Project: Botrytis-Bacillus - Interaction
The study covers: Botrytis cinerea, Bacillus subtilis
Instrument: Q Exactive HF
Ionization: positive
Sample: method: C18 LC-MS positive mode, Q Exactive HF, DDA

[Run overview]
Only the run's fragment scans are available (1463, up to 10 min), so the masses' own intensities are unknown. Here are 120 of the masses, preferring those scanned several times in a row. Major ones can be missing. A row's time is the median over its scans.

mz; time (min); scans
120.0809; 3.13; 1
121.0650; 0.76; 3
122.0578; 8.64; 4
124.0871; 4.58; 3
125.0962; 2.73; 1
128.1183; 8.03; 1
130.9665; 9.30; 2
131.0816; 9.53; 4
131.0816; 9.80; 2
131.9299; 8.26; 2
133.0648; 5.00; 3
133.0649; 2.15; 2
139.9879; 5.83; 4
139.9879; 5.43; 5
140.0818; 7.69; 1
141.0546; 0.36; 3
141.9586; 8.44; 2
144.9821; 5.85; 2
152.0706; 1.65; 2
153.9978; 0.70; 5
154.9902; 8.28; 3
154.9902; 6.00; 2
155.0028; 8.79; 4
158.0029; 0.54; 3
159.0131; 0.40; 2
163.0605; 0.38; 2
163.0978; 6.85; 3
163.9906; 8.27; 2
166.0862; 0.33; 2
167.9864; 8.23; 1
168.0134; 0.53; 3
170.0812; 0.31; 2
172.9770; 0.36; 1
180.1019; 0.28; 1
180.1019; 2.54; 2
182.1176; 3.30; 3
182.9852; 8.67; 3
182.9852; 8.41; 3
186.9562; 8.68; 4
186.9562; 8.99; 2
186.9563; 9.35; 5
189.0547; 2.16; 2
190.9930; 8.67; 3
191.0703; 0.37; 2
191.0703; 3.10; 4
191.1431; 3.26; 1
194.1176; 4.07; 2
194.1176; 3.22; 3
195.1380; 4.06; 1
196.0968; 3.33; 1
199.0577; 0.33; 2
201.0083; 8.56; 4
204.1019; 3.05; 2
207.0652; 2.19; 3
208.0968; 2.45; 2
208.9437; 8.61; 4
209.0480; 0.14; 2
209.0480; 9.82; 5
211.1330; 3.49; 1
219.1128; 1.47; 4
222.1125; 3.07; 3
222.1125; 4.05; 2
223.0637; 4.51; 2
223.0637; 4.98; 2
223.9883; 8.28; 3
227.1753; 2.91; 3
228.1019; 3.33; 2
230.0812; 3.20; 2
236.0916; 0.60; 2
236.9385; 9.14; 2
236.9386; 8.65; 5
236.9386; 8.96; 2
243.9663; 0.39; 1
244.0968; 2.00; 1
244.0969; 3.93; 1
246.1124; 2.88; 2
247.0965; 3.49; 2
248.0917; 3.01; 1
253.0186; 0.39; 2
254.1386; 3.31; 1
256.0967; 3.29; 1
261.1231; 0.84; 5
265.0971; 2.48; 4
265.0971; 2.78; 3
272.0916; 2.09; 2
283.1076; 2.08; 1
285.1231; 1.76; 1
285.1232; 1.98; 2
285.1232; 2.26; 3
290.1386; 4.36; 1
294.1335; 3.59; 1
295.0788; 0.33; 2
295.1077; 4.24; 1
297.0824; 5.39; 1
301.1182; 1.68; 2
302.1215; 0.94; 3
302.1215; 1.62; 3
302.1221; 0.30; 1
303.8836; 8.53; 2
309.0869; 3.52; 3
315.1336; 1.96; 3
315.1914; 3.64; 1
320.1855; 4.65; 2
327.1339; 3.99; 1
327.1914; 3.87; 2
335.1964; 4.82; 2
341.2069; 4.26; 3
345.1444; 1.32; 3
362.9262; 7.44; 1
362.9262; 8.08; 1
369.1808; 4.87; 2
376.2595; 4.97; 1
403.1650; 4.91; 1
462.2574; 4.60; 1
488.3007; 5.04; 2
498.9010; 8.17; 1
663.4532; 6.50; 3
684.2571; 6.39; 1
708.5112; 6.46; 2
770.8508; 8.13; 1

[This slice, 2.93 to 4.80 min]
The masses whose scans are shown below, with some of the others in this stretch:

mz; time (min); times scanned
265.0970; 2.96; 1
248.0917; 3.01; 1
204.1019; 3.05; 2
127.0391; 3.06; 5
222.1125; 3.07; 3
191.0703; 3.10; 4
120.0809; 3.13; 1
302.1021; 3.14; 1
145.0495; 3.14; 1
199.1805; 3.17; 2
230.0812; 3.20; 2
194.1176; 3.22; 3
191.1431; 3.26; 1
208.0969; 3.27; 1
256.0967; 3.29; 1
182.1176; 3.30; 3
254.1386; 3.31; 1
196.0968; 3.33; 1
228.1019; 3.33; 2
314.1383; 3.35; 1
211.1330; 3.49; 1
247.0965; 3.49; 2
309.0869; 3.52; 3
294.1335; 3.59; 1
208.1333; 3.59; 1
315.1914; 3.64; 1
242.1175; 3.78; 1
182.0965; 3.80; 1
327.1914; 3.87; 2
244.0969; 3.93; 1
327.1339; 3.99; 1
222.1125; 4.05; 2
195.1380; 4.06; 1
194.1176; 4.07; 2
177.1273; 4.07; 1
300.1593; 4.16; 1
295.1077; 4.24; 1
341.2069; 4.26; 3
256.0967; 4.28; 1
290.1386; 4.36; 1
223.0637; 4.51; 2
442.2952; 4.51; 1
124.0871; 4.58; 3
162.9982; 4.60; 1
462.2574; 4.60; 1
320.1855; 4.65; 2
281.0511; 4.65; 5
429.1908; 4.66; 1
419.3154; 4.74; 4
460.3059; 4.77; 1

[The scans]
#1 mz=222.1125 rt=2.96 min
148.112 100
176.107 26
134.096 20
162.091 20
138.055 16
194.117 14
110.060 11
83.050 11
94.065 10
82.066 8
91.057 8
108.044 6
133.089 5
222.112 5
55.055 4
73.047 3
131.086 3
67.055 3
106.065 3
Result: Likely formula C12H15NO3 ([M+H]+, ion C12H16NO3+). Estimated probability 0.80.
Chance of each structure for C12H15NO3 [M+H]+:
- 0.10 CCC(C)C1C(=O)OCc2ccc(C=O)n21
- 0.90 none of these

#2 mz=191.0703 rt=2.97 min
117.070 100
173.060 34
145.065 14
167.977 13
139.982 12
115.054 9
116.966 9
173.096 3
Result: The ion is C11H11O3+. Estimated probability 1.00.

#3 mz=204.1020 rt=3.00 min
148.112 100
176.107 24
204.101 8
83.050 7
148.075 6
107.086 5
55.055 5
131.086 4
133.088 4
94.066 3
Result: Comes out with scan 1, and together they fit one molecule, C12H15NO3, as [M+H]+ there and [M+H-H2O]+ here. That would make the ion C12H14NO2+.

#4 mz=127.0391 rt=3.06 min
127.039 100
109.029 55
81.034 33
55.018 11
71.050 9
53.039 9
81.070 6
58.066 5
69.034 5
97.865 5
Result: The ion is C6H7O3+. Estimated probability 1.00.

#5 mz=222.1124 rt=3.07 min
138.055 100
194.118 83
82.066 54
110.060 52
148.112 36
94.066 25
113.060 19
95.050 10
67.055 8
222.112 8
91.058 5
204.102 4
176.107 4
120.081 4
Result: Likely formula C12H15NO3 ([M+H]+, ion C12H16NO3+). Estimated probability 0.80.
Chance of each structure for C12H15NO3 [M+H]+:
- 0.31 CCC(C)C1C(=O)OCc2ccc(C=O)n21
- 0.03 Cc1ccc(C=O)n1C1C(=O)OC(C)C1C (in silico)
- 0.66 none of these

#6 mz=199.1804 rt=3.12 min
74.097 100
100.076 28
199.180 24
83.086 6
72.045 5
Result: Likely formula C11H22N2O ([M+H]+, ion C11H23N2O+). Estimated probability 0.96. Class: Organic carbonic acids and derivatives.
Chance of each structure for C11H22N2O [M+H]+:
- 0.20 3-cyclohexyl-1,1-diethylurea, CCN(CC)C(=O)NC1CCCCC1
- 0.80 none of these

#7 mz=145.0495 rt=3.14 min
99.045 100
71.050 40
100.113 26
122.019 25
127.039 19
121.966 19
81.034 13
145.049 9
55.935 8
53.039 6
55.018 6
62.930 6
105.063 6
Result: The ion is C6H9O4+. May be an in-source fragment. Estimated probability 1.00.

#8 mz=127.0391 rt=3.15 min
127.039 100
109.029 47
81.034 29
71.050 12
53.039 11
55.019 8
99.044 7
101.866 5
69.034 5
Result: The ion is C6H7O3+. Estimated probability 1.00.

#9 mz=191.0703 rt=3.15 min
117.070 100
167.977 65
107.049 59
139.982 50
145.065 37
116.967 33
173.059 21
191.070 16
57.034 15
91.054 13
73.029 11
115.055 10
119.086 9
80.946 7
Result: The ion is C11H11O3+. Estimated probability 1.00.

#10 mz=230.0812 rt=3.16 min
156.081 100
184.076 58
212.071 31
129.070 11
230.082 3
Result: Formula only (level 4): C13H11NO3, [M+H]+.

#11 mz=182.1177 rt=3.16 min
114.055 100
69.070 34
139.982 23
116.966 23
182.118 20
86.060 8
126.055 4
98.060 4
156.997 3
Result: The ion is C10H16NO2+. Estimated probability 1.00.
Chance of each structure for C10H15NO2 [M+H]+:
- 0.13 3-methyl-1-(3-methylbut-2-enyl)pyrrolidine-2,5-dione, CC(C)=CCN1C(=O)CC(C)C1=O
- 0.07 3-methyl-1-pent-2-enylpyrrolidine-2,5-dione, CCC=CCN1C(=O)CC(C)C1=O
- 0.05 1-pent-4-enylpiperidine-2,6-dione, C=CCCCN1C(=O)CCCC1=O
- 0.75 none of these

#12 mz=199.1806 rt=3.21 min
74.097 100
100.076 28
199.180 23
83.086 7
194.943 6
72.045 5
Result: Likely formula C11H22N2O ([M+H]+, ion C11H23N2O+). Estimated probability 0.96. Class: Organic carbonic acids and derivatives.
Chance of each structure for C11H22N2O [M+H]+:
- 0.20 3-cyclohexyl-1,1-diethylurea, CCN(CC)C(=O)NC1CCCCC1
- 0.80 none of these

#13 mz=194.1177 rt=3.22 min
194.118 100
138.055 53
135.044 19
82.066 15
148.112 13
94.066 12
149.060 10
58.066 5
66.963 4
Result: The ion is C11H16NO2+. May be an in-source fragment. Estimated probability 1.00.

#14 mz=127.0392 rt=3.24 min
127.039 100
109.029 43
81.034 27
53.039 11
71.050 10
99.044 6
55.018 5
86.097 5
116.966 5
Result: Level 2: Phloroglucinol | C6H6O3 | [M+H]+ | Oc1cc(O)cc(O)c1 Could also be 5-Hydroxymethyl-2-furancarboxaldehyde (O=Cc1ccc(CO)o1). Class: Benzenoids > Phenols.

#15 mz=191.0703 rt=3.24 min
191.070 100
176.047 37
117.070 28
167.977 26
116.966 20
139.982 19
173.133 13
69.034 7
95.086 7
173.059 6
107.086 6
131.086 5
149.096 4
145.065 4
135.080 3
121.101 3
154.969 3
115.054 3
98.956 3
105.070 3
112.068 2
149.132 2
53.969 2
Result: The ion is C11H11O3+. Estimated probability 1.00.

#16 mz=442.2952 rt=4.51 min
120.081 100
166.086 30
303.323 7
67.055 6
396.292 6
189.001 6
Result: Likely formula C27H39NO4 ([M+H]+, ion C27H40NO4+). Estimated probability 0.87. Class: Carboxylic acids and derivatives.

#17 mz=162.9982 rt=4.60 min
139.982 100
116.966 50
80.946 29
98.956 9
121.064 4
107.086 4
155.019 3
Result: Likely inorganic or metal-containing ion. Estimated probability 0.80.

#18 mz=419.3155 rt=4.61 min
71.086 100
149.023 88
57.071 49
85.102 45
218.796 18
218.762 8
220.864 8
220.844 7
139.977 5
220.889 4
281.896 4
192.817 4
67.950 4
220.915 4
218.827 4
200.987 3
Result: Likely formula C26H42O4 ([M+H]+, ion C26H43O4+). Estimated probability 0.95. Class: Benzene and substituted derivatives.

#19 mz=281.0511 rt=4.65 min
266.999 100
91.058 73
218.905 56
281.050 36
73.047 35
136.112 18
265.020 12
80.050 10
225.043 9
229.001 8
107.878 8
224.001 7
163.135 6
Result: Likely siloxane background ion. Estimated probability 0.95.

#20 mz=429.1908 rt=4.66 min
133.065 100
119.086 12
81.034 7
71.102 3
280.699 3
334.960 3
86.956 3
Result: Best ion formula, uncertain: C24H29O7+. Estimated probability 0.88.

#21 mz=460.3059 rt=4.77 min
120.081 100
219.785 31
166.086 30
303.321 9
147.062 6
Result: Likely formula C27H41NO5 ([M+H]+, ion C27H42NO5+). Estimated probability 0.81. Class: Carboxylic acids and derivatives.

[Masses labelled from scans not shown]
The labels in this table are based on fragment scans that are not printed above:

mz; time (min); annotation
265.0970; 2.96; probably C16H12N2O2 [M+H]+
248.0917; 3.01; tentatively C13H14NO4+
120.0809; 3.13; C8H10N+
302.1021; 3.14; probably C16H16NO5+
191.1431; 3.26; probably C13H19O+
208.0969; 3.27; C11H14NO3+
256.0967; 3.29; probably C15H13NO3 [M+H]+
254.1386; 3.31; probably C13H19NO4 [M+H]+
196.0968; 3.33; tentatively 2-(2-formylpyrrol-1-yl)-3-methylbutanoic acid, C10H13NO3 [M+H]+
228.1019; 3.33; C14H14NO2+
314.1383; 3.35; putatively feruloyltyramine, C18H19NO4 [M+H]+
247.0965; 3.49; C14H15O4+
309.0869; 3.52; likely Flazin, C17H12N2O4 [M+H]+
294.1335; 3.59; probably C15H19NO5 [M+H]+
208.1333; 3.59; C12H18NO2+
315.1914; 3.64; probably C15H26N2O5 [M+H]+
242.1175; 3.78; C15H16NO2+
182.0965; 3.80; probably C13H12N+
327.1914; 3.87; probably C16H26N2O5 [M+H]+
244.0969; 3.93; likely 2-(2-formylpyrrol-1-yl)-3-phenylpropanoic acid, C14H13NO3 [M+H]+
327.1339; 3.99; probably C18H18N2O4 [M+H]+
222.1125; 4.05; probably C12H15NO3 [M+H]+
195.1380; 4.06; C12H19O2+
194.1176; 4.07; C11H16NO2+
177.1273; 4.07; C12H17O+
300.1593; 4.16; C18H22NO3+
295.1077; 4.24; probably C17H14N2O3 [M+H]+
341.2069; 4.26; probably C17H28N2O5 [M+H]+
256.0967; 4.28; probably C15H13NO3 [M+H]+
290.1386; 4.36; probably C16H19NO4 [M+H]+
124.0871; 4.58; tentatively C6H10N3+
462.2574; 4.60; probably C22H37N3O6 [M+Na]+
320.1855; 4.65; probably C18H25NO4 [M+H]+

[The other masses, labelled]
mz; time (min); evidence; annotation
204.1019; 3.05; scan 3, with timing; probably [M+H-H2O]+ of the molecule that gives 222.1125 (C12H15NO3)
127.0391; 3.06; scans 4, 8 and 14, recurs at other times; putatively Phloroglucinol or an isomer, C6H6O3 [M+H]+ (perhaps background, or a peak's tail)
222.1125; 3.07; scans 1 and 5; probably C12H15NO3 [M+H]+
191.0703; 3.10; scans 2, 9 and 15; C11H11O3+
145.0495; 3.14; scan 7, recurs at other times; C6H9O4+ (perhaps background, or a peak's tail)
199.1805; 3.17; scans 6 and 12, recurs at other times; probably C11H22N2O [M+H]+ (perhaps background, or a peak's tail)
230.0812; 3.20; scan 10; probably C13H11NO3 [M+H]+
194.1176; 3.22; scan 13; C11H16NO2+
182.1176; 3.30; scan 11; C10H16NO2+
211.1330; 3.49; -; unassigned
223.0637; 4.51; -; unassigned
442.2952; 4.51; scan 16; probably C27H39NO4 [M+H]+
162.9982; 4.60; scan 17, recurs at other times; probably an inorganic or metal-containing ion (perhaps background, or a peak's tail)
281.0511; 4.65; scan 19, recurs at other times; probably a siloxane background ion (perhaps background, or a peak's tail)
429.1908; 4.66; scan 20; tentatively C24H29O7+
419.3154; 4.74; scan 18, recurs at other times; probably C26H42O4 [M+H]+ (perhaps background, or a peak's tail)
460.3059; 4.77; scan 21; probably C27H41NO5 [M+H]+

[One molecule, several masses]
- At 3.07 min, 2 masses probably come from one molecule, C12H15NO3: 222.1125 [M+H]+ and 204.1019 [M+H-H2O]+.